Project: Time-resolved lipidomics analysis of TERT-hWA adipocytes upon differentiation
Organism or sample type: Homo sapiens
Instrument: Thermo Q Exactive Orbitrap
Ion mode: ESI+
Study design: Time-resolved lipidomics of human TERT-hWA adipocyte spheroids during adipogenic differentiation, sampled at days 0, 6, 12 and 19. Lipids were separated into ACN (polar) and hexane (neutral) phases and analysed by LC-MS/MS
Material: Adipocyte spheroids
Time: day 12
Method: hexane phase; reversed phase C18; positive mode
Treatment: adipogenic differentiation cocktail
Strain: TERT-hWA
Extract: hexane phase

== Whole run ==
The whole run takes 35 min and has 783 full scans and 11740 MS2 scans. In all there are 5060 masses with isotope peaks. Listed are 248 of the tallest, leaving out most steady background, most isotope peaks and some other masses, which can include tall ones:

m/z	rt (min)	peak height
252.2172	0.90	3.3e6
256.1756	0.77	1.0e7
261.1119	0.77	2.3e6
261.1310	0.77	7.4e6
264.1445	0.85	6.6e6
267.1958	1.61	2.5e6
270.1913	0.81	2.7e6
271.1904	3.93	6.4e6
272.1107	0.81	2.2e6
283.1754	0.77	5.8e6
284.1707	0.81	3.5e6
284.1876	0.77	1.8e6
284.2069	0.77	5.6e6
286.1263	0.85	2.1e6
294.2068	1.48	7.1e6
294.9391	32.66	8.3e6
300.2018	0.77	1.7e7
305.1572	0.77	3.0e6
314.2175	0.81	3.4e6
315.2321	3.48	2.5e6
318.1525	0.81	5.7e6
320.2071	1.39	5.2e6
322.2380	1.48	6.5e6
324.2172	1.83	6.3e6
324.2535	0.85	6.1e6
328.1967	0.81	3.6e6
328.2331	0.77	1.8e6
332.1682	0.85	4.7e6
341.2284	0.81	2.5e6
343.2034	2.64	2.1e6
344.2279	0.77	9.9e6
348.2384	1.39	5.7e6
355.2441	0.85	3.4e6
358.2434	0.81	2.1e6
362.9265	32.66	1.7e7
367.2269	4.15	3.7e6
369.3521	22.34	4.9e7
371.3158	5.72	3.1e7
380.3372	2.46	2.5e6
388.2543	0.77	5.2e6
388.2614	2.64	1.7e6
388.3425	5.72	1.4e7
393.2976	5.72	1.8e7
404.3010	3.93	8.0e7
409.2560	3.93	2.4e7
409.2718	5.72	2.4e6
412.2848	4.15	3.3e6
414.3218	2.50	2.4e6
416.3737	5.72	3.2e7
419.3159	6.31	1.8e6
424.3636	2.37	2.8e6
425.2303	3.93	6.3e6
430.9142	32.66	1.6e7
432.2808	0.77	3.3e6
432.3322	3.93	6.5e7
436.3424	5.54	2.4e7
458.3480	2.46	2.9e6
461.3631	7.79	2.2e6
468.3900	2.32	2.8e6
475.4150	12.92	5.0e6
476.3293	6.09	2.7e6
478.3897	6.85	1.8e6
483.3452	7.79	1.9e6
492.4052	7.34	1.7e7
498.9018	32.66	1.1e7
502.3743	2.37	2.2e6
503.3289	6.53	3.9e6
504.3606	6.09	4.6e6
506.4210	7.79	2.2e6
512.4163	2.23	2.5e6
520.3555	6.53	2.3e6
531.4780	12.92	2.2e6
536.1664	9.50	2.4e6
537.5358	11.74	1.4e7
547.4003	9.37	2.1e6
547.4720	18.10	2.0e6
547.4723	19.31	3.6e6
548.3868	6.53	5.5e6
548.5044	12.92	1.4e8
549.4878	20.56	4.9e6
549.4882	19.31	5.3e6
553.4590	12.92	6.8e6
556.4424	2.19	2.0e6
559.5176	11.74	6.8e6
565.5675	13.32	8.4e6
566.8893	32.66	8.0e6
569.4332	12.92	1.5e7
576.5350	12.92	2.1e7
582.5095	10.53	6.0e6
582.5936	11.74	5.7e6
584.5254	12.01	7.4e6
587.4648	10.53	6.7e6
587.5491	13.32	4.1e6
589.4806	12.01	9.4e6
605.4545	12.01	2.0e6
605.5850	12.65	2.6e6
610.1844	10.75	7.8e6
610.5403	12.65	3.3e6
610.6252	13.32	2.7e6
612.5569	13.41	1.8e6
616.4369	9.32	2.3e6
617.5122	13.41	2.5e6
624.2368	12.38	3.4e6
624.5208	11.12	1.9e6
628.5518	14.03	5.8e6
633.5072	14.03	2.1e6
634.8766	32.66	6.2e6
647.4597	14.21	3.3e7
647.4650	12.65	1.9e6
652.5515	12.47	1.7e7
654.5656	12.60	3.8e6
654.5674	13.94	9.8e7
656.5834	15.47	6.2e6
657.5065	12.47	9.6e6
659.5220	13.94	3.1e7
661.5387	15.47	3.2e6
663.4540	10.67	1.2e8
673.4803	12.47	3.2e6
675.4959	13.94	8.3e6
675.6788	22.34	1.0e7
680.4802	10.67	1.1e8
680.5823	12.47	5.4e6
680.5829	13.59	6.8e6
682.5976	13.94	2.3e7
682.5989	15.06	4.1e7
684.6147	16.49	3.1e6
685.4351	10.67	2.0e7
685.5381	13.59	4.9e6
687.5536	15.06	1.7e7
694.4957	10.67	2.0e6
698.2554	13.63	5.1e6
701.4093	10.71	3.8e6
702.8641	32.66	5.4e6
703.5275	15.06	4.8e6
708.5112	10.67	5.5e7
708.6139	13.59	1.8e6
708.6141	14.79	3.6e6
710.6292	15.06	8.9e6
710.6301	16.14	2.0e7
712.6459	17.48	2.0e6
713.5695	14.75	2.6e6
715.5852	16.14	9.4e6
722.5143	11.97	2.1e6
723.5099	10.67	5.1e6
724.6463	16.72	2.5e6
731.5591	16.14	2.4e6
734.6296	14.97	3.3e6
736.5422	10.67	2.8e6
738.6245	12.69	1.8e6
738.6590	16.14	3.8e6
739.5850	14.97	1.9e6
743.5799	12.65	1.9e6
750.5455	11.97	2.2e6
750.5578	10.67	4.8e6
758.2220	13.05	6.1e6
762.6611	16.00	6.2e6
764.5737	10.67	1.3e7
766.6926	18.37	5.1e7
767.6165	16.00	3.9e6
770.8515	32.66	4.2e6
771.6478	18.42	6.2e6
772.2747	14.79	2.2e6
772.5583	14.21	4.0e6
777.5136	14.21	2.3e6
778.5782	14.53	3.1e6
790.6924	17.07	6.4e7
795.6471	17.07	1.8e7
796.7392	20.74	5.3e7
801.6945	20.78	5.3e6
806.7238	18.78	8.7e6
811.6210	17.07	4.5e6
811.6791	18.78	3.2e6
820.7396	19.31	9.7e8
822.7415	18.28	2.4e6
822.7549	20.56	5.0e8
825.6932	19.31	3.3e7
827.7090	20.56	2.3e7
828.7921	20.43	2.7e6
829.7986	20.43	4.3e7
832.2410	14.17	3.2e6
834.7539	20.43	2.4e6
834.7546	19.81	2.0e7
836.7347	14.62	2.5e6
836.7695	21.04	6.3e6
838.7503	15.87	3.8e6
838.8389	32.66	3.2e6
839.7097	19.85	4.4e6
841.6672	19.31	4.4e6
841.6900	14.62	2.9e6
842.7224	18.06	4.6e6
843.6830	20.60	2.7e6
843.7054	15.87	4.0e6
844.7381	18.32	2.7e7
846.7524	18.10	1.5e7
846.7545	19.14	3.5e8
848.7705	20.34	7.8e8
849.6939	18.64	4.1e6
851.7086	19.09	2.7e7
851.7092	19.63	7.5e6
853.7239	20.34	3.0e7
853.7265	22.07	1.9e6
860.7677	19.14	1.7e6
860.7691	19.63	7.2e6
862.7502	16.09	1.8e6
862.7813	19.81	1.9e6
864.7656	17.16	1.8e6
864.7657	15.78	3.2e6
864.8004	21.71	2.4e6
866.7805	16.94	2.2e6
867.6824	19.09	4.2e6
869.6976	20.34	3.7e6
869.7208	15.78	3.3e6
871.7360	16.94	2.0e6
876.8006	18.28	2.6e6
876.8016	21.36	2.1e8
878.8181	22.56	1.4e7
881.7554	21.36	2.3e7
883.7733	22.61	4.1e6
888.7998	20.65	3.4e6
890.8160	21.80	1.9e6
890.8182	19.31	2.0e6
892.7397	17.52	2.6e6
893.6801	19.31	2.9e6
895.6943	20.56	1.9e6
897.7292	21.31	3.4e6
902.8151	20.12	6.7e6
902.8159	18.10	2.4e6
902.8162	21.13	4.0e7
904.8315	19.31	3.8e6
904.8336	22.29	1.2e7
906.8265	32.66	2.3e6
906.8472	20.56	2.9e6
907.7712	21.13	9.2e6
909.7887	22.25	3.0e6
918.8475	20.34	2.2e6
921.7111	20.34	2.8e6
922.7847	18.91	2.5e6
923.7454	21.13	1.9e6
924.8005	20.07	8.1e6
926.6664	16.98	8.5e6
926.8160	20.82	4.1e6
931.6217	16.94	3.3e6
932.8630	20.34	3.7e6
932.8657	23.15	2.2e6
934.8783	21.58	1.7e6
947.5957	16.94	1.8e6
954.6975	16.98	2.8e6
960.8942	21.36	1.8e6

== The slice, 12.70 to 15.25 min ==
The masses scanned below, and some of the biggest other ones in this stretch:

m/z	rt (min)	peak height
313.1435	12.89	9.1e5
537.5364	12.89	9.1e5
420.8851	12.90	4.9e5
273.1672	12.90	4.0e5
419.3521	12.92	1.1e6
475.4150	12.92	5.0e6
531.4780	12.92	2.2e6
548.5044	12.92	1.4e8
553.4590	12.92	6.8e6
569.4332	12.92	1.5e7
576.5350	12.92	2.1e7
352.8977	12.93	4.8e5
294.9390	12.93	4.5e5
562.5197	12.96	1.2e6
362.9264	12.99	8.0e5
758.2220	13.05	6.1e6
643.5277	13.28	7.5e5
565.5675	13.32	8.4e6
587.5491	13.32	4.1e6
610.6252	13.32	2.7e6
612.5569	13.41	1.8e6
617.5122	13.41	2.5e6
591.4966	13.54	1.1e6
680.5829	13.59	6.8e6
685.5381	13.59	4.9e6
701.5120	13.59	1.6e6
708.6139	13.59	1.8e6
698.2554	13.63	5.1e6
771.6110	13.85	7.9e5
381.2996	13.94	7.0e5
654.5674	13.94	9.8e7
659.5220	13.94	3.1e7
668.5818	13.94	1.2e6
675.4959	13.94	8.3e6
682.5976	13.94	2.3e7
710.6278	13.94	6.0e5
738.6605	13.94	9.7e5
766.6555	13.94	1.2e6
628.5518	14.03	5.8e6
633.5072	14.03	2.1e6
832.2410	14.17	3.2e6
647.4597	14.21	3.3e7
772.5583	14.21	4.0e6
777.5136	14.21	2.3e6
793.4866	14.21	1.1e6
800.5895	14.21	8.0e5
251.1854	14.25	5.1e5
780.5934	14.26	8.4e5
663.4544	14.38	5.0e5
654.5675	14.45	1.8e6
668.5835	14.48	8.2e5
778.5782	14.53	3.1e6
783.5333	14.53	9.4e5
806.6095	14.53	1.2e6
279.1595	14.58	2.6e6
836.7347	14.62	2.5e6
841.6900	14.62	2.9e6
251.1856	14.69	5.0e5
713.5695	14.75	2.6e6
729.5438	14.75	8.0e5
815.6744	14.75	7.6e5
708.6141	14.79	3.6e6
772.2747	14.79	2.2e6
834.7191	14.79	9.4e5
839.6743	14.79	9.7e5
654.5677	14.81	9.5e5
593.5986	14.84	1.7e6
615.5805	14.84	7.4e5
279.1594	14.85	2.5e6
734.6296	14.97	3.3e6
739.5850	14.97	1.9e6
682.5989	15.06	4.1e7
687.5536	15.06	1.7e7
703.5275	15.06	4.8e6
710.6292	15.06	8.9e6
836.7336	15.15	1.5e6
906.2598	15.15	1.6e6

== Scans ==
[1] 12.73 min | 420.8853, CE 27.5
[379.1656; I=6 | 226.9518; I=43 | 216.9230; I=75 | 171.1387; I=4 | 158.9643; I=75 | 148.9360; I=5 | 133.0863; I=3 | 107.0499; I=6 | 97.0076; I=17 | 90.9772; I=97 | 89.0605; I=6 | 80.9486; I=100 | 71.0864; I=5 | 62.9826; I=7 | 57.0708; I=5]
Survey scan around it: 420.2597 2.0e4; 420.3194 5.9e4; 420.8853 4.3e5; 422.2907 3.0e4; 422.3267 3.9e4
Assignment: Reads as inorganic or metal-containing ion. Confidence 0.80.

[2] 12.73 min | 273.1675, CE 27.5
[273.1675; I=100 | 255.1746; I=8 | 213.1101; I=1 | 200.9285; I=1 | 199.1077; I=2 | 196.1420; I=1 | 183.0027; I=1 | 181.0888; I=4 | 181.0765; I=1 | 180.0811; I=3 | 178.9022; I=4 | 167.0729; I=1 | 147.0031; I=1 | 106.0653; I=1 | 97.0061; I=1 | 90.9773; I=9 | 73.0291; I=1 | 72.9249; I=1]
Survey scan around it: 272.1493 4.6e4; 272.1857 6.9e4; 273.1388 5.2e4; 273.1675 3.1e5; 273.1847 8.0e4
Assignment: Ion formula C12H26NaO5+; adduct and structure open. Another ion of the same compound would help confirm this.

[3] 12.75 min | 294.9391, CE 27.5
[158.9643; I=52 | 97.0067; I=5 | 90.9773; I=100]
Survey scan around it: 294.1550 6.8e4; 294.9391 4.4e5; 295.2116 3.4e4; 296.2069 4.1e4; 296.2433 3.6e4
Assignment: Reads as salt cluster ion. Confidence 0.80.

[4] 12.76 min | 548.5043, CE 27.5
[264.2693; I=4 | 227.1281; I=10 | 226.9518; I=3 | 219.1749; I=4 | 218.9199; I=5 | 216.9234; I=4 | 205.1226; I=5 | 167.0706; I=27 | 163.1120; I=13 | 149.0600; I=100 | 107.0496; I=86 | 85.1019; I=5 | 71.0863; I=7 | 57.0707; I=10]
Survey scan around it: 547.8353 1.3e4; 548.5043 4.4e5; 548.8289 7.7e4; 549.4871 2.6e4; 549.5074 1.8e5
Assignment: Likely Irganox 1076, CCCCCCCCCCCCCCCCCCOC(=O)CCc1cc(C(C)(C)C)c(O)c(C(C)(C)C)c1 or a close isomer (C35H62O3, [M+NH4]+). Confidence 0.83. Likely class: Fatty Acyls.
Annotated peaks:
- m/z 219.1749 C15H23O+
- m/z 205.1226 C13H17O2+
- m/z 167.0706 C9H11O3+
- m/z 163.1120 C11H15O+
- m/z 149.0600 C9H9O2+
- m/z 107.0496 C7H7O+
- m/z 85.1019 C6H13+
- m/z 71.0863 C5H11+
- m/z 57.0707 C4H9+

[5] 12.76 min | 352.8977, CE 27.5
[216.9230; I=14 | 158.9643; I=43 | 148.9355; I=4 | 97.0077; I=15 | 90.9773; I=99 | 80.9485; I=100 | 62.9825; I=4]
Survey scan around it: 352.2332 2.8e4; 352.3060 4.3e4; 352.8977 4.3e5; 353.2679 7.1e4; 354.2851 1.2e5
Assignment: Reads as inorganic or metal-containing ion. Confidence 0.80.

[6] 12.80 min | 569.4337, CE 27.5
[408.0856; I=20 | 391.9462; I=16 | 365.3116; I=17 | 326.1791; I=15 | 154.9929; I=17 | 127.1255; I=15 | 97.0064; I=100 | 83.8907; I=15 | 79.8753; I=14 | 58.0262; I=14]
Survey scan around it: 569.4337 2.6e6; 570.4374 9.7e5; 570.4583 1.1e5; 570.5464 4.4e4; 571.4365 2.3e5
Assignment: Appears at about the same time as scan 4, and together they fit one molecule, C35H62O3, as [M+NH4]+ there and [M+K]+ here. That would make the ion C35H62KO3+.

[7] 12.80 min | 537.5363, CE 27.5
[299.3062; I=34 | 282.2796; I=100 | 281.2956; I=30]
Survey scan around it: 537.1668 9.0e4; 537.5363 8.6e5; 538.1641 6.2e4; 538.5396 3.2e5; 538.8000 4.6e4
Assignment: Likely N-[2-(hexadecanoylamino)ethyl]hexadecanamide, CCCCCCCCCCCCCCCC(=O)NCCNC(=O)CCCCCCCCCCCCCCC or a close isomer (C34H68N2O2, [M+H]+). Confidence 0.73. Likely class: Fatty Acyls.
Annotated peaks:
- m/z 299.3062 C18H39N2O+
- m/z 282.2796 C18H36NO+
- m/z 281.2956 C18H37N2+

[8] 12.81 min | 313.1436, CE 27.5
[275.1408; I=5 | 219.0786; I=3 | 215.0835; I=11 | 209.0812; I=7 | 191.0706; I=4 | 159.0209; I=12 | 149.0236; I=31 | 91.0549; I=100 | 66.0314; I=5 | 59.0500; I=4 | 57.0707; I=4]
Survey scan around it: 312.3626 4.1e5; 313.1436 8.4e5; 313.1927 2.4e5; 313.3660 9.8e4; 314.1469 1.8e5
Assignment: Likely Benzyl butyl phthalate, CCCCOC(=O)c1ccccc1C(=O)OCc1ccccc1 or a close isomer (C19H20O4, [M+H]+). Confidence 0.83. Likely class: Benzene and substituted derivatives.
Annotated peaks:
- m/z 209.0812 C11H13O4+ (C8H8 lost)
- m/z 191.0706 C11H11O3+ (C8H10O lost)
- m/z 149.0236 C8H5O3+ (C11H16O lost)
- m/z 91.0549 C7H7+
- m/z 59.0500 C3H7O+

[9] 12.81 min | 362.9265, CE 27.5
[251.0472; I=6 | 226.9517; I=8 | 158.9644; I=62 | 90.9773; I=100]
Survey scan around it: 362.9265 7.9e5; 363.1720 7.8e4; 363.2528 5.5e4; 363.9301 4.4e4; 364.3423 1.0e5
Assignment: Reads as salt cluster ion. Confidence 0.94.

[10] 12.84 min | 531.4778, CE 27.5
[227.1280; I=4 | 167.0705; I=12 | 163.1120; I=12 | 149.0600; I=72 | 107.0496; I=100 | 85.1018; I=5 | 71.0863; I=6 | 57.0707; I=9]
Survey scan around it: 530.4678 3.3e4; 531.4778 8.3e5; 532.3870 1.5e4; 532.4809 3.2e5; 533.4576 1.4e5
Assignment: Appears at about the same time as scan 4, and the two masses fit one molecule, C35H62O3, as [M+NH4]+ there and [M+H]+ here. Likely Irganox 1076, CCCCCCCCCCCCCCCCCCOC(=O)CCc1cc(C(C)(C)C)c(O)c(C(C)(C)C)c1 or a close isomer (C35H62O3, [M+H]+). Confidence 0.77. Likely class: Fatty Acyls.
Annotated peaks:
- m/z 167.0705 C9H11O3+
- m/z 163.1120 C11H15O+
- m/z 149.0600 C9H9O2+
- m/z 107.0496 C7H7O+
- m/z 85.1018 C6H13+
- m/z 71.0863 C5H11+
- m/z 57.0707 C4H9+

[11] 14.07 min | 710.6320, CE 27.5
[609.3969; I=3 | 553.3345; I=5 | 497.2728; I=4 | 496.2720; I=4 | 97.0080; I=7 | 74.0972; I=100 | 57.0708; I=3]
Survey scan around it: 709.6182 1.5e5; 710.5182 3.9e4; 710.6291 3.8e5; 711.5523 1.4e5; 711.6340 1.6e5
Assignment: Small ions: 74.0972 C4H12N+. Ranked ion formulas (unconfirmed): C43H84NO6+, score 0.26. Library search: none.

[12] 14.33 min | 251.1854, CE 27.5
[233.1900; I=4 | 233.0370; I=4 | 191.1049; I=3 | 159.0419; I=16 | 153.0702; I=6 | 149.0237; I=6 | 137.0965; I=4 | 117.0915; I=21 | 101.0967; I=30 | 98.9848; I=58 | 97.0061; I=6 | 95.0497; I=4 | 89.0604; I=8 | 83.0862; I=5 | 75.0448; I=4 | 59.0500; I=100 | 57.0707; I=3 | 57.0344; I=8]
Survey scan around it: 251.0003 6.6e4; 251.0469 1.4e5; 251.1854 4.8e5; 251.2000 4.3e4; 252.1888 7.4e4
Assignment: Ion C12H27O5+, likely [M+H]+ of C12H26O5; structure open. Confidence 0.98. Likely class: Organooxygen compounds.
Possible structures for C12H26O5 [M+H]+ (probability):
- Tetrapropylene glycol, CC(O)COC(C)COC(C)COC(C)CO 31%
- 1-[2-[2-(2-hydroxypropoxy)propoxy]propoxy]propan-2-ol, CC(O)COCC(C)OCC(C)OCC(C)O 6%
- 3-[3-[3-(3-hydroxypropoxy)propoxy]propoxy]propan-1-ol, OCCCOCCCOCCCOCCCO 5%
- CC(O)COC(C)COCC(C)OCC(C)O 3%
- other 55%
Annotated peaks:
- m/z 117.0915 C6H13O2+ (C6H14O3 lost)
- m/z 101.0967 C6H13O+ (C6H14O4 lost)
- m/z 89.0604 C4H9O2+ (C8H18O3 lost)
- m/z 83.0862 C6H11+
- m/z 59.0500 C3H7O+ (C9H20O4 lost)
- m/z 57.0344 C3H5O+

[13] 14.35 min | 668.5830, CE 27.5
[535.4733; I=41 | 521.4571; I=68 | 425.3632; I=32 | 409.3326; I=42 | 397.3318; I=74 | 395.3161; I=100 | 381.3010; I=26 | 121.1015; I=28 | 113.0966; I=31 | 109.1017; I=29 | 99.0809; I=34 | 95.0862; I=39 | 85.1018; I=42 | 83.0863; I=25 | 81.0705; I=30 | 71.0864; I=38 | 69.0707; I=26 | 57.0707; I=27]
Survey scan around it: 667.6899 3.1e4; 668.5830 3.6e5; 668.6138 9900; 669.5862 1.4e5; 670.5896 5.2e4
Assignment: Lipid: TG 37:1 (C40H74O6, [M+NH4]+). Sum composition; the individual chains are not resolved.
Annotated peaks:
- m/z 535.4733 C34H63O4+ (C6H15NO2 lost)
- m/z 521.4571 C33H61O4+ (C7H17NO2 lost)
- m/z 425.3632 C26H49O4+
- m/z 409.3326 C25H45O4+
- m/z 397.3318 C24H45O4+
- m/z 395.3161 C24H43O4+
- m/z 381.3010 C23H41O4+
- m/z 121.1015 C9H13+
- m/z 113.0966 C7H13O+
- m/z 109.1017 C8H13+
- m/z 99.0809 C6H11O+
- m/z 95.0862 C7H11+
- m/z 85.1018 C6H13+
- m/z 83.0863 C6H11+
- m/z 81.0705 C6H9+
- m/z 71.0864 C5H11+
- m/z 69.0707 C5H9+
- m/z 57.0707 C4H9+

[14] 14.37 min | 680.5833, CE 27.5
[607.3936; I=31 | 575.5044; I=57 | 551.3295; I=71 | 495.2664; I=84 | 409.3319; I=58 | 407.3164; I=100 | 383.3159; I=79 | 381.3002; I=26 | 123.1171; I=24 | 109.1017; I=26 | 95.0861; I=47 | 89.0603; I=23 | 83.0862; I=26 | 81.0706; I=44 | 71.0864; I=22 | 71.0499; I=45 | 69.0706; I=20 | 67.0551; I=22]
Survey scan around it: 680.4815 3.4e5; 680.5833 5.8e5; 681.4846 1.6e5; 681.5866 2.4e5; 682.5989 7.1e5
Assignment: [M+NH4]+ of TG 38:2, C41H74O6 (rule-based lipid annotation). Sum composition; the individual chains are not resolved.
Annotated peaks:
- m/z 575.5044 C37H67O4+ (C4H11NO2 lost)
- m/z 409.3319 C25H45O4+
- m/z 407.3164 C25H43O4+
- m/z 383.3159 C23H43O4+
- m/z 381.3002 C23H41O4+
- m/z 123.1171 C9H15+
- m/z 109.1017 C8H13+
- m/z 95.0861 C7H11+
- m/z 83.0862 C6H11+
- m/z 81.0706 C6H9+
- m/z 71.0864 C5H11+
- m/z 71.0499 C4H7O+
- m/z 69.0706 C5H9+
- m/z 67.0551 C5H7+

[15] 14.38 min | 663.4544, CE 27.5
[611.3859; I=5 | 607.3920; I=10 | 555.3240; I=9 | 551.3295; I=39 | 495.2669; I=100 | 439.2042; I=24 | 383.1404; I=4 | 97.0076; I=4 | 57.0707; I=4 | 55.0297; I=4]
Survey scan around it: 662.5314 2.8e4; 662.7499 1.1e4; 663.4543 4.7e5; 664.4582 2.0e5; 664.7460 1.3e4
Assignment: Putatively Tris(2,4-di-tert-butylphenyl)phosphate (C42H63O4P, [M+H]+): CC(C)(C)c1ccc(OP(=O)(Oc2ccc(C(C)(C)C)cc2C(C)(C)C)Oc2ccc(C(C)(C)C)cc2C(C)(C)C)c(C(C)(C)C)c1 No standard was run, so an isomer is possible.
Annotated peaks:
- m/z 607.3920 C38H56O4P+ (C4H8 lost)
- m/z 551.3295 C34H48O4P+ (C8H16 lost)
- m/z 495.2669 C30H40O4P+ (C12H24 lost)
- m/z 439.2042 C26H32O4P+

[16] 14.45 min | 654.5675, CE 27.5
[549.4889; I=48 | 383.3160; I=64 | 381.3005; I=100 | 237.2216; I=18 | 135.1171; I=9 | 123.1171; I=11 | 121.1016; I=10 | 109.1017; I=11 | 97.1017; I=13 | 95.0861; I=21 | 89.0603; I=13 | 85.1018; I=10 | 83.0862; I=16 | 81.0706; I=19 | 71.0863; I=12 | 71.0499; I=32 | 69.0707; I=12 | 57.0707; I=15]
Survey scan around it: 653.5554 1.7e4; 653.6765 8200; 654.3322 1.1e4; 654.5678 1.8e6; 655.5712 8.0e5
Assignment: Ion C39H76NO6+, likely [M+NH4]+ of C39H72O6; structure open. Confidence 0.98. Likely class: Glycerolipids.
Annotated peaks:
- m/z 549.4889 C35H65O4+ (C4H11NO2 lost)
- m/z 383.3160 C23H43O4+
- m/z 381.3005 C23H41O4+
- m/z 237.2216 C16H29O+
- m/z 135.1171 C10H15+
- m/z 123.1171 C9H15+
- m/z 121.1016 C9H13+
- m/z 109.1017 C8H13+
- m/z 97.1017 C7H13+
- m/z 95.0861 C7H11+
- m/z 85.1018 C6H13+
- m/z 83.0862 C6H11+
- m/z 81.0706 C6H9+
- m/z 71.0863 C5H11+
- m/z 71.0499 C4H7O+
- m/z 69.0707 C5H9+
- m/z 57.0707 C4H9+

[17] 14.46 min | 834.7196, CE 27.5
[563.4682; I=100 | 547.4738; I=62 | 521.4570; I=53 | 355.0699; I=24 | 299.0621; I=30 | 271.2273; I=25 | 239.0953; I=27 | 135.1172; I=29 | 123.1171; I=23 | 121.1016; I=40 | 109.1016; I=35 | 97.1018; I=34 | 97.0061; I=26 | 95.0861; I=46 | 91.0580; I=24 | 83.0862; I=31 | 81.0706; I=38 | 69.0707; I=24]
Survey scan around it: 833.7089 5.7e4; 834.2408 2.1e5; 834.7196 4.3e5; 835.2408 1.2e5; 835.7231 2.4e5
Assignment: Ion formula C51H96NO7+; adduct and structure open. Confidence 0.91. Likely class: Glycerolipids.
Annotated peaks:
- m/z 563.4682 C35H63O5+
- m/z 547.4738 C35H63O4+
- m/z 521.4570 C33H61O4+
- m/z 271.2273 C16H31O3+
- m/z 239.0953 C15H13NO2+•
- m/z 135.1172 C10H15+
- m/z 123.1171 C9H15+
- m/z 121.1016 C9H13+
- m/z 109.1016 C8H13+
- m/z 97.1018 C7H13+
- m/z 95.0861 C7H11+
- m/z 83.0862 C6H11+
- m/z 81.0706 C6H9+
- m/z 69.0707 C5H9+

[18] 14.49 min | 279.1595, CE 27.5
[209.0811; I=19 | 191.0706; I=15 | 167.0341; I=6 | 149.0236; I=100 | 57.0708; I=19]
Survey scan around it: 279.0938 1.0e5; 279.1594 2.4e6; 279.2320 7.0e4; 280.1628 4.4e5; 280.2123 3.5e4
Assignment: Ion C16H23O4+, likely [M+H]+ of C16H22O4; structure open. Confidence 0.96.
Possible structures for C16H22O4 [M+H]+ (probability):
- 2-O-pentan-2-yl 1-O-propyl benzene-1,2-dicarboxylate, CCCOC(=O)c1ccccc1C(=O)OC(C)CCC 6%
- Dibutyl phthalate, CCCCOC(=O)c1ccccc1C(=O)OCCCC 4%
- Diisobutyl phthalate, CC(C)COC(=O)c1ccccc1C(=O)OCC(C)C 3%
- other 87%
Annotated peaks:
- m/z 209.0811 C11H13O4+ (C5H10 lost)
- m/z 191.0706 C11H11O3+ (C5H12O lost)
- m/z 167.0341 C8H7O4+ (C8H16 lost)
- m/z 149.0236 C8H5O3+ (C8H18O lost)
- m/z 57.0708 C4H9+

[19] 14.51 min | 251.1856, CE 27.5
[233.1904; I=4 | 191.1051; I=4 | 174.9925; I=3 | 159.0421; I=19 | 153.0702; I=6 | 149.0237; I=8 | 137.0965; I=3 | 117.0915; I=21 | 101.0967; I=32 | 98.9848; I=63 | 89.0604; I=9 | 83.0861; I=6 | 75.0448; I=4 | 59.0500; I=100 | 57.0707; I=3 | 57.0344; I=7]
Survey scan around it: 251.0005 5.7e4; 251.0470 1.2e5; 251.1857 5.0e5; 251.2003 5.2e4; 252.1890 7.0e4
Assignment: Ion C12H27O5+, likely [M+H]+ of C12H26O5; structure open. Confidence 0.98. Likely class: Organooxygen compounds.
Possible structures for C12H26O5 [M+H]+ (probability):
- Tetrapropylene glycol, CC(O)COC(C)COC(C)COC(C)CO 31%
- 1-[2-[2-(2-hydroxypropoxy)propoxy]propoxy]propan-2-ol, CC(O)COCC(C)OCC(C)OCC(C)O 6%
- 3-[3-[3-(3-hydroxypropoxy)propoxy]propoxy]propan-1-ol, OCCCOCCCOCCCOCCCO 5%
- CC(O)COC(C)COCC(C)OCC(C)O 3%
- other 55%
Annotated peaks:
- m/z 117.0915 C6H13O2+ (C6H14O3 lost)
- m/z 101.0967 C6H13O+ (C6H14O4 lost)
- m/z 89.0604 C4H9O2+ (C8H18O3 lost)
- m/z 83.0861 C6H11+
- m/z 59.0500 C3H7O+ (C9H20O4 lost)
- m/z 57.0344 C3H5O+

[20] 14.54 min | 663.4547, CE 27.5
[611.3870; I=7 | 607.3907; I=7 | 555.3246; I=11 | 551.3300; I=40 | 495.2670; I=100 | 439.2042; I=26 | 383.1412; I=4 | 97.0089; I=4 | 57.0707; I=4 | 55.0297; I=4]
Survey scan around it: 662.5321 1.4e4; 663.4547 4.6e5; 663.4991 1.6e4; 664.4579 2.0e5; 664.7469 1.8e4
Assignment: Level 2: Tris(2,4-di-tert-butylphenyl)phosphate | C42H63O4P | [M+H]+ | CC(C)(C)c1ccc(OP(=O)(Oc2ccc(C(C)(C)C)cc2C(C)(C)C)Oc2ccc(C(C)(C)C)cc2C(C)(C)C)c(C(C)(C)C)c1.
Annotated peaks:
- m/z 551.3300 C34H48O4P+ (C8H16 lost)
- m/z 495.2670 C30H40O4P+ (C12H24 lost)
- m/z 439.2042 C26H32O4P+
- m/z 383.1412 C22H24O4P+

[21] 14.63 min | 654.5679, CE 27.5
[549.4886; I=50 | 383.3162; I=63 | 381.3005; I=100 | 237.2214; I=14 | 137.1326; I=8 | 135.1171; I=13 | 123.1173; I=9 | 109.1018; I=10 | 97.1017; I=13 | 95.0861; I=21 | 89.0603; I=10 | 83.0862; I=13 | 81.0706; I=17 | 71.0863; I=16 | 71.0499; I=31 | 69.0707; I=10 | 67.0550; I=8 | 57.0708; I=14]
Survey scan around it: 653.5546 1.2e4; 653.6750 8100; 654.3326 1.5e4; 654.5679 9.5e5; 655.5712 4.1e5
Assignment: Level 3: TG 36:1 | C39H72O6 | [M+NH4]+. Sum composition; the individual chains are not resolved.
Annotated peaks:
- m/z 549.4886 C35H65O4+ (C4H11NO2 lost)
- m/z 383.3162 C23H43O4+
- m/z 381.3005 C23H41O4+
- m/z 237.2214 C16H29O+
- m/z 137.1326 C10H17+
- m/z 135.1171 C10H15+
- m/z 123.1173 C9H15+
- m/z 109.1018 C8H13+
- m/z 97.1017 C7H13+
- m/z 95.0861 C7H11+
- m/z 83.0862 C6H11+
- m/z 81.0706 C6H9+
- m/z 71.0863 C5H11+
- m/z 71.0499 C4H7O+
- m/z 69.0707 C5H9+
- m/z 67.0550 C5H7+
- m/z 57.0708 C4H9+

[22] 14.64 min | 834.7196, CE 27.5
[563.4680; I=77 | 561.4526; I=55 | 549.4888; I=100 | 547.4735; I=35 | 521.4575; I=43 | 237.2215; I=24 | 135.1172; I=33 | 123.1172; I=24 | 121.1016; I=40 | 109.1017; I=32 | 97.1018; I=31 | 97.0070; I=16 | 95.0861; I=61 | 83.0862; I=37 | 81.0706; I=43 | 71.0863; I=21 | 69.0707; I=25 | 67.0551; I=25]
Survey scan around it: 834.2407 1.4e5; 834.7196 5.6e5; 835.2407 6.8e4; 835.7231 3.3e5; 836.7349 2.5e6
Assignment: Ion formula C51H96NO7+; adduct and structure open. Confidence 0.94. Likely class: Glycerolipids.
Annotated peaks:
- m/z 563.4680 C35H63O5+
- m/z 561.4526 C35H61O5+
- m/z 549.4888 C35H65O4+
- m/z 547.4735 C35H63O4+
- m/z 521.4575 C33H61O4+
- m/z 237.2215 C16H29O+
- m/z 135.1172 C10H15+
- m/z 123.1172 C9H15+
- m/z 121.1016 C9H13+
- m/z 109.1017 C8H13+
- m/z 97.1018 C7H13+
- m/z 95.0861 C7H11+
- m/z 83.0862 C6H11+
- m/z 81.0706 C6H9+
- m/z 71.0863 C5H11+
- m/z 69.0707 C5H9+
- m/z 67.0551 C5H7+

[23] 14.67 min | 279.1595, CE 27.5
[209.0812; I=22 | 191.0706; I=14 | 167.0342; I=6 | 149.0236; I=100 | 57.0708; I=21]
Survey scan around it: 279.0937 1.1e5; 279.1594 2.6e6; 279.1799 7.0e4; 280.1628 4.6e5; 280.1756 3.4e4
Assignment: Ion C16H23O4+, likely [M+H]+ of C16H22O4; structure open. Confidence 0.96. Likely class: Benzene and substituted derivatives.
Possible structures for C16H22O4 [M+H]+ (probability):
- 2-O-pentan-2-yl 1-O-propyl benzene-1,2-dicarboxylate, CCCOC(=O)c1ccccc1C(=O)OC(C)CCC 6%
- Dibutyl phthalate, CCCCOC(=O)c1ccccc1C(=O)OCCCC 4%
- Diisobutyl phthalate, CC(C)COC(=O)c1ccccc1C(=O)OCC(C)C 3%
- other 87%
Annotated peaks:
- m/z 209.0812 C11H13O4+ (C5H10 lost)
- m/z 191.0706 C11H11O3+ (C5H12O lost)
- m/z 167.0342 C8H7O4+ (C8H16 lost)
- m/z 149.0236 C8H5O3+ (C8H18O lost)
- m/z 57.0708 C4H9+

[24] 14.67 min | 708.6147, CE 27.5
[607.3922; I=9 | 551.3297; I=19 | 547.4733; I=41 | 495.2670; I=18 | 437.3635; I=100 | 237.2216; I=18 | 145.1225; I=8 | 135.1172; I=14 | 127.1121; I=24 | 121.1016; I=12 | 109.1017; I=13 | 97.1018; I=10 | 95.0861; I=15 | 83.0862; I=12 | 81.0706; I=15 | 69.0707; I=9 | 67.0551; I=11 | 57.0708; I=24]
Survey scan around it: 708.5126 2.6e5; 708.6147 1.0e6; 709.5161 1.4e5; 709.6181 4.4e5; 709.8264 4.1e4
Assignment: Level 3: TG 40:2 | C43H78O6 | [M+NH4]+.
Annotated peaks:
- m/z 547.4733 C35H63O4+ (C8H19NO2 lost)
- m/z 437.3635 C27H49O4+
- m/z 237.2216 C16H29O+
- m/z 145.1225 C8H17O2+
- m/z 135.1172 C10H15+
- m/z 127.1121 C8H15O+
- m/z 121.1016 C9H13+
- m/z 109.1017 C8H13+
- m/z 97.1018 C7H13+
- m/z 95.0861 C7H11+
- m/z 83.0862 C6H11+
- m/z 81.0706 C6H9+
- m/z 69.0707 C5H9+
- m/z 67.0551 C5H7+
- m/z 57.0708 C4H9+

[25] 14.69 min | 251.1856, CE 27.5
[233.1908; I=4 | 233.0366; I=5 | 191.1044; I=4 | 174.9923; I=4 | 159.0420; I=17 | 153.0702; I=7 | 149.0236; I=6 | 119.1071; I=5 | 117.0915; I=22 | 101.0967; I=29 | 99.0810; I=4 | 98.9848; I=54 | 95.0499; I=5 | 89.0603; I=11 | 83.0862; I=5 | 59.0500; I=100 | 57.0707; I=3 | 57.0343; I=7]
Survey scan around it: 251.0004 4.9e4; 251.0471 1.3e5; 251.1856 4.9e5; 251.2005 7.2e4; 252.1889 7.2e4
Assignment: Ion C12H27O5+, likely [M+H]+ of C12H26O5; structure open. Confidence 0.98. Likely class: Organooxygen compounds.
Possible structures for C12H26O5 [M+H]+ (probability):
- Tetrapropylene glycol, CC(O)COC(C)COC(C)COC(C)CO 31%
- 1-[2-[2-(2-hydroxypropoxy)propoxy]propoxy]propan-2-ol, CC(O)COCC(C)OCC(C)OCC(C)O 6%
- 3-[3-[3-(3-hydroxypropoxy)propoxy]propoxy]propan-1-ol, OCCCOCCCOCCCOCCCO 5%
- CC(O)COC(C)COCC(C)OCC(C)O 3%
- other 55%
Annotated peaks:
- m/z 119.1071 C6H15O2+ (C6H12O3 lost)
- m/z 117.0915 C6H13O2+ (C6H14O3 lost)
- m/z 101.0967 C6H13O+ (C6H14O4 lost)
- m/z 95.0499 C6H7O+
- m/z 89.0603 C4H9O2+ (C8H18O3 lost)
- m/z 83.0862 C6H11+
- m/z 59.0500 C3H7O+ (C9H20O4 lost)
- m/z 57.0343 C3H5O+

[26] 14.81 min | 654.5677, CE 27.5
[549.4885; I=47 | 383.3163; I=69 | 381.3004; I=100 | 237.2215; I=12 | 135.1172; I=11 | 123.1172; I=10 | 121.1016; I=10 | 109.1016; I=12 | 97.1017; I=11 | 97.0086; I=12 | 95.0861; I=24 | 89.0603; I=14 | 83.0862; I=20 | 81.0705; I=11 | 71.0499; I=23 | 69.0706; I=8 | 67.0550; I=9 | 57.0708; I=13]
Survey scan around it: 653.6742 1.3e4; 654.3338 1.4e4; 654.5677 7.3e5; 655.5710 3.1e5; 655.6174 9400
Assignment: Level 3: TG 36:1 | C39H72O6 | [M+NH4]+. Sum composition; the individual chains are not resolved.
Annotated peaks:
- m/z 549.4885 C35H65O4+ (C4H11NO2 lost)
- m/z 383.3163 C23H43O4+
- m/z 381.3004 C23H41O4+
- m/z 237.2215 C16H29O+
- m/z 135.1172 C10H15+
- m/z 123.1172 C9H15+
- m/z 121.1016 C9H13+
- m/z 109.1016 C8H13+
- m/z 97.1017 C7H13+
- m/z 95.0861 C7H11+
- m/z 83.0862 C6H11+
- m/z 81.0705 C6H9+
- m/z 71.0499 C4H7O+
- m/z 69.0706 C5H9+
- m/z 67.0550 C5H7+
- m/z 57.0708 C4H9+

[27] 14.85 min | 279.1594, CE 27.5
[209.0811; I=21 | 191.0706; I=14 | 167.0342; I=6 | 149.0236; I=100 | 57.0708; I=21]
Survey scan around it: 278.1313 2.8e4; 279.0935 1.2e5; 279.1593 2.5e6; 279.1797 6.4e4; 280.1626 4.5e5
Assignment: Ion C16H23O4+, likely [M+H]+ of C16H22O4; structure open. Confidence 0.96. Likely class: Benzene and substituted derivatives.
Possible structures for C16H22O4 [M+H]+ (probability):
- 2-O-pentan-2-yl 1-O-propyl benzene-1,2-dicarboxylate, CCCOC(=O)c1ccccc1C(=O)OC(C)CCC 6%
- Dibutyl phthalate, CCCCOC(=O)c1ccccc1C(=O)OCCCC 4%
- Diisobutyl phthalate, CC(C)COC(=O)c1ccccc1C(=O)OCC(C)C 3%
- other 87%
Annotated peaks:
- m/z 209.0811 C11H13O4+ (C5H10 lost)
- m/z 191.0706 C11H11O3+ (C5H12O lost)
- m/z 167.0342 C8H7O4+ (C8H16 lost)
- m/z 149.0236 C8H5O3+ (C8H18O lost)
- m/z 57.0708 C4H9+

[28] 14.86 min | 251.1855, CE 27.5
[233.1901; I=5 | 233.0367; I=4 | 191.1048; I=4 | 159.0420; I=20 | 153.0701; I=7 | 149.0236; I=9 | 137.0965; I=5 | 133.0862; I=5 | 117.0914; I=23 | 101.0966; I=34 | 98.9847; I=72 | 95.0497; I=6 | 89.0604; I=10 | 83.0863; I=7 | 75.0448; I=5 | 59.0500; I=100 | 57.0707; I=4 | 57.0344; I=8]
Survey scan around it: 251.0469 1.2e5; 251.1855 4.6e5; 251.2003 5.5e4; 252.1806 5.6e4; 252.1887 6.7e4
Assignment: Ion C12H27O5+, likely [M+H]+ of C12H26O5; structure open. Confidence 0.98. Likely class: Organooxygen compounds.
Possible structures for C12H26O5 [M+H]+ (probability):
- Tetrapropylene glycol, CC(O)COC(C)COC(C)COC(C)CO 31%
- 1-[2-[2-(2-hydroxypropoxy)propoxy]propoxy]propan-2-ol, CC(O)COCC(C)OCC(C)OCC(C)O 6%
- 3-[3-[3-(3-hydroxypropoxy)propoxy]propoxy]propan-1-ol, OCCCOCCCOCCCOCCCO 5%
- CC(O)COC(C)COCC(C)OCC(C)O 3%
- other 55%
Annotated peaks:
- m/z 137.0965 C9H13O+
- m/z 133.0862 C6H13O3+ (C6H14O2 lost)
- m/z 117.0914 C6H13O2+ (C6H14O3 lost)
- m/z 101.0966 C6H13O+ (C6H14O4 lost)
- m/z 95.0497 C6H7O+
- m/z 89.0604 C4H9O2+ (C8H18O3 lost)
- m/z 83.0863 C6H11+
- m/z 75.0448 C3H7O2+ (C9H20O3 lost)
- m/z 59.0500 C3H7O+ (C9H20O4 lost)
- m/z 57.0707 C4H9+ (C8H18O5 lost)
- m/z 57.0344 C3H5O+

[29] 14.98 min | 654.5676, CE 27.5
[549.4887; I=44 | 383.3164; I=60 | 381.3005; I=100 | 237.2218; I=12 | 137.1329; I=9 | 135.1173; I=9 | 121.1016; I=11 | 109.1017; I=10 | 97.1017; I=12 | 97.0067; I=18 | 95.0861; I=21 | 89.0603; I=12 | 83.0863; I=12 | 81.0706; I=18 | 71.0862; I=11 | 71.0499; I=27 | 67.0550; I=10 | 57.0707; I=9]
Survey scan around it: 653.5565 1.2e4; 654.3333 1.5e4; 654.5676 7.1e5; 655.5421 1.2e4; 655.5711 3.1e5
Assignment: Ion C39H76NO6+, likely [M+NH4]+ of C39H72O6; structure open. Confidence 0.98.
Annotated peaks:
- m/z 549.4887 C35H65O4+ (C4H11NO2 lost)
- m/z 383.3164 C23H43O4+
- m/z 381.3005 C23H41O4+
- m/z 237.2218 C16H29O+
- m/z 137.1329 C10H17+
- m/z 135.1173 C10H15+
- m/z 121.1016 C9H13+
- m/z 109.1017 C8H13+
- m/z 97.1017 C7H13+
- m/z 95.0861 C7H11+
- m/z 83.0863 C6H11+
- m/z 81.0706 C6H9+
- m/z 71.0862 C5H11+
- m/z 71.0499 C4H7O+
- m/z 67.0550 C5H7+
- m/z 57.0707 C4H9+

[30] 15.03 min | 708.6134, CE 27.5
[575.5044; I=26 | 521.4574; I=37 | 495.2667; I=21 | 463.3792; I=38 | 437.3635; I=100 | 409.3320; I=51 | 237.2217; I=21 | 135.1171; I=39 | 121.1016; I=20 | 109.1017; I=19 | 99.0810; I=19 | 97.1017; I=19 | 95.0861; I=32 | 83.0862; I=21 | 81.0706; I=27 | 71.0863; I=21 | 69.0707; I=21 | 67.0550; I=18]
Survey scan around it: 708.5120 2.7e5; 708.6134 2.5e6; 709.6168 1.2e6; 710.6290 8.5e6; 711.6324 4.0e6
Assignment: Lipid: TG 40:2 (C43H78O6, [M+NH4]+).
Annotated peaks:
- m/z 575.5044 C37H67O4+ (C6H15NO2 lost)
- m/z 521.4574 C33H61O4+ (C10H21NO2 lost)
- m/z 463.3792 C29H51O4+
- m/z 437.3635 C27H49O4+
- m/z 409.3320 C25H45O4+
- m/z 237.2217 C16H29O+
- m/z 135.1171 C10H15+
- m/z 121.1016 C9H13+
- m/z 109.1017 C8H13+
- m/z 99.0810 C6H11O+
- m/z 97.1017 C7H13+
- m/z 95.0861 C7H11+
- m/z 83.0862 C6H11+
- m/z 81.0706 C6H9+
- m/z 71.0863 C5H11+
- m/z 69.0707 C5H9+
- m/z 67.0550 C5H7+

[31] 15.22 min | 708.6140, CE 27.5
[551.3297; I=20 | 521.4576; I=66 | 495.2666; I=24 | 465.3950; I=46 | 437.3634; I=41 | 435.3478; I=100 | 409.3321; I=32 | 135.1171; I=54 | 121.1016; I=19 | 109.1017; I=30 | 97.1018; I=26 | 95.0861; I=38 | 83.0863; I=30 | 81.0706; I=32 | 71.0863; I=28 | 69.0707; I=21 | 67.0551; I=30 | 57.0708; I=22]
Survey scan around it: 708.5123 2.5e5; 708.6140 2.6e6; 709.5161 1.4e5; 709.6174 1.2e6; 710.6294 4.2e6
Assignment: Lipid: TG 40:2 (C43H78O6, [M+NH4]+). Sum composition; the individual chains are not resolved.
Annotated peaks:
- m/z 521.4576 C33H61O4+ (C10H21NO2 lost)
- m/z 465.3950 C29H53O4+
- m/z 437.3634 C27H49O4+
- m/z 435.3478 C27H47O4+
- m/z 409.3321 C25H45O4+
- m/z 135.1171 C10H15+
- m/z 121.1016 C9H13+
- m/z 109.1017 C8H13+
- m/z 97.1018 C7H13+
- m/z 95.0861 C7H11+
- m/z 83.0863 C6H11+
- m/z 81.0706 C6H9+
- m/z 71.0863 C5H11+
- m/z 69.0707 C5H9+
- m/z 67.0551 C5H7+
- m/z 57.0708 C4H9+

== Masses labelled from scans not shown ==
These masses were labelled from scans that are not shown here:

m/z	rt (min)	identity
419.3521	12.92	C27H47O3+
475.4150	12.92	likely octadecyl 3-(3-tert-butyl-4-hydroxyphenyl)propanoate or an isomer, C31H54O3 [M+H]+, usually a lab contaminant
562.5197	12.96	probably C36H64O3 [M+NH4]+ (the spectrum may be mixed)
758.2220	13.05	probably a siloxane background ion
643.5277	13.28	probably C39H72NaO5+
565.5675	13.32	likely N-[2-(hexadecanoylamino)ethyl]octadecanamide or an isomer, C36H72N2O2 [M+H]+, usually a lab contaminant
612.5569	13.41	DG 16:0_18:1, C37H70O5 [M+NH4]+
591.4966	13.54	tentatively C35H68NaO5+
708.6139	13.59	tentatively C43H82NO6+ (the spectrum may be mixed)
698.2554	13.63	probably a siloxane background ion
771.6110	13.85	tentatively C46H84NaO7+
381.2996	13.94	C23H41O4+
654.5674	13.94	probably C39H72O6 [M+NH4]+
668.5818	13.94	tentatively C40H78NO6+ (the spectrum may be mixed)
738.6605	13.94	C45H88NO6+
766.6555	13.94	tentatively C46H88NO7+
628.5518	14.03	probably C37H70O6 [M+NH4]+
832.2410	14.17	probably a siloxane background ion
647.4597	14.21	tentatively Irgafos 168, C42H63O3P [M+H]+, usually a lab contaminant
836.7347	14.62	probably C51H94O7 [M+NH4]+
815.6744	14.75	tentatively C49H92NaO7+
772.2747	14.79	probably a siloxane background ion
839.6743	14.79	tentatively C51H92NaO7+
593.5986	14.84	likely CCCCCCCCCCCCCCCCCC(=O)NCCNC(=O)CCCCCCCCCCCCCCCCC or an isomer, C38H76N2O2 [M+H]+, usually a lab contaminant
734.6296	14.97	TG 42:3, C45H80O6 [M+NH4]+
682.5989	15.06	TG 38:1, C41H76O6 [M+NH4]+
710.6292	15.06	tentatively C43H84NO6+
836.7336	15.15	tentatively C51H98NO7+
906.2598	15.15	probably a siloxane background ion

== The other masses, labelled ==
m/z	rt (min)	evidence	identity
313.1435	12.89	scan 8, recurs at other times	likely Benzyl butyl phthalate or an isomer, C19H20O4 [M+H]+, usually a lab contaminant (perhaps background, or a peak's tail)
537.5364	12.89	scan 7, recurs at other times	likely N-[2-(hexadecanoylamino)ethyl]hexadecanamide or an isomer, C34H68N2O2 [M+H]+, usually a lab contaminant (perhaps background, or a peak's tail)
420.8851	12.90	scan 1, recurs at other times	probably an inorganic or metal-containing ion (perhaps background, or a peak's tail)
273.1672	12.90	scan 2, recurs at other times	probably C12H26NaO5+ (perhaps background, or a peak's tail)
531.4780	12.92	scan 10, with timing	probably [M+H]+ of the molecule that gives 548.5044 (likely Irganox 1076 or an isomer), usually a lab contaminant
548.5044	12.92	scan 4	likely Irganox 1076 or an isomer, C35H62O3 [M+NH4]+, usually a lab contaminant
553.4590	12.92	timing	probably [M+Na]+ of the molecule that gives 548.5044 (likely Irganox 1076 or an isomer), usually a lab contaminant
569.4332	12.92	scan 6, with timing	probably [M+K]+ of the molecule that gives 548.5044 (likely Irganox 1076 or an isomer), usually a lab contaminant
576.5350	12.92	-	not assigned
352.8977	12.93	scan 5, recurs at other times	probably an inorganic or metal-containing ion (perhaps background, or a peak's tail)
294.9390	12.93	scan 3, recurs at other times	probably a salt cluster ion (perhaps background, or a peak's tail)
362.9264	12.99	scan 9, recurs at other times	probably a salt cluster ion (perhaps background, or a peak's tail)
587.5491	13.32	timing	probably [M+Na]+ of the molecule that gives 565.5675 (likely N-[2-(hexadecanoylamino)ethyl]octadecanamide or an isomer), usually a lab contaminant
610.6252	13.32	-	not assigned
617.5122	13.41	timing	probably [M+Na]+ of the molecule that gives 612.5569 (DG 16:0_18:1)
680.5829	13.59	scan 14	TG 38:2, C41H74O6 [M+NH4]+
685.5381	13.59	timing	probably [M+Na]+ of the molecule that gives 680.5829 (TG 38:2)
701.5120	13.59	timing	probably [M+K]+ of the molecule that gives 680.5829 (TG 38:2)
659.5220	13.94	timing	probably [M+Na]+ of the molecule that gives 654.5674 (C39H72O6)
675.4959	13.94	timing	probably [M+K]+ of the molecule that gives 654.5674 (C39H72O6)
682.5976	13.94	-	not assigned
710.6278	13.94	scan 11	not assigned
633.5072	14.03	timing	probably [M+Na]+ of the molecule that gives 628.5518 (C37H70O6)
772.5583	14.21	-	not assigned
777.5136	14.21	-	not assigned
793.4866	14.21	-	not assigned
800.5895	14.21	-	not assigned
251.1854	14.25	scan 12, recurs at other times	probably C12H26O5 [M+H]+ (perhaps background, or a peak's tail)
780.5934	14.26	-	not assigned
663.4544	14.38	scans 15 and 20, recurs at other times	putatively Tris(2,4-di-tert-butylphenyl)phosphate, C42H63O4P [M+H]+, usually a lab contaminant (perhaps background, or a peak's tail)
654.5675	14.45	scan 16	probably C39H72O6 [M+NH4]+
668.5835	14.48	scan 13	TG 37:1, C40H74O6 [M+NH4]+
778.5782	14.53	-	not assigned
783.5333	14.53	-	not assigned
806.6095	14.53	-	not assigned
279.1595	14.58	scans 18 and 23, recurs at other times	probably C16H22O4 [M+H]+ (perhaps background, or a peak's tail)
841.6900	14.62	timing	probably [M+Na]+ of the molecule that gives 836.7347 (C51H94O7)
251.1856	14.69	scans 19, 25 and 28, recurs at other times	probably C12H26O5 [M+H]+ (perhaps background, or a peak's tail)
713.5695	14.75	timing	probably [M+Na]+ of the molecule that gives 708.6141 (TG 40:2)
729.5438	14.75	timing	probably [M+K]+ of the molecule that gives 708.6141 (TG 40:2)
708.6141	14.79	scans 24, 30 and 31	TG 40:2, C43H78O6 [M+NH4]+
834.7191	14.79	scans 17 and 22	C51H96NO7+
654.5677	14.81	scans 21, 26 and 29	TG 36:1, C39H72O6 [M+NH4]+
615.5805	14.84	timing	probably [M+Na]+ of the molecule that gives 593.5986 (C38H76N2O2), usually a lab contaminant
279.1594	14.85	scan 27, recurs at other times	probably C16H22O4 [M+H]+ (perhaps background, or a peak's tail)
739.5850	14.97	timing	probably [M+Na]+ of the molecule that gives 734.6296 (TG 42:3)
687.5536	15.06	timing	probably [M+Na]+ of the molecule that gives 682.5989 (TG 38:1)
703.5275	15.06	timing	probably [M+K]+ of the molecule that gives 682.5989 (TG 38:1)

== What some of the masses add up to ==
- At 12.92 min, 4 masses probably come from one molecule, likely Irganox 1076 or an isomer (C35H62O3), usually a lab contaminant: 548.5044 [M+NH4]+, 531.4780 [M+H]+, 553.4590 [M+Na]+ and 569.4332 [M+K]+.
- At 13.32 min, 2 masses probably come from one molecule, likely N-[2-(hexadecanoylamino)ethyl]octadecanamide or an isomer (C36H72N2O2), usually a lab contaminant: 565.5675 [M+H]+ and 587.5491 [M+Na]+.
- At 13.41 min, 2 masses probably come from one molecule, DG 16:0_18:1 (C37H70O5): 612.5569 [M+NH4]+ and 617.5122 [M+Na]+.
- At 13.59 min, 3 masses probably come from one molecule, TG 38:2 (C41H74O6): 680.5829 [M+NH4]+, 685.5381 [M+Na]+ and 701.5120 [M+K]+.
- At 13.94 min, 3 masses probably come from one molecule, C39H72O6: 654.5674 [M+NH4]+, 659.5220 [M+Na]+ and 675.4959 [M+K]+.
- At 14.03 min, 2 masses probably come from one molecule, C37H70O6: 628.5518 [M+NH4]+ and 633.5072 [M+Na]+.
- At 14.62 min, 2 masses probably come from one molecule, C51H94O7: 836.7347 [M+NH4]+ and 841.6900 [M+Na]+.
- At 14.79 min, 3 masses probably come from one molecule, TG 40:2 (C43H78O6): 708.6141 [M+NH4]+, 713.5695 [M+Na]+ and 729.5438 [M+K]+.
- At 14.84 min, 2 masses probably come from one molecule, likely CCCCCCCCCCCCCCCCCC(=O)NCCNC(=O)CCCCCCCCCCCCCCCCC or an isomer (C38H76N2O2), usually a lab contaminant: 593.5986 [M+H]+ and 615.5805 [M+Na]+.
- At 14.97 min, 2 masses probably come from one molecule, TG 42:3 (C45H80O6): 734.6296 [M+NH4]+ and 739.5850 [M+Na]+.
- At 15.06 min, 3 masses probably come from one molecule, TG 38:1 (C41H76O6): 682.5989 [M+NH4]+, 687.5536 [M+Na]+ and 703.5275 [M+K]+.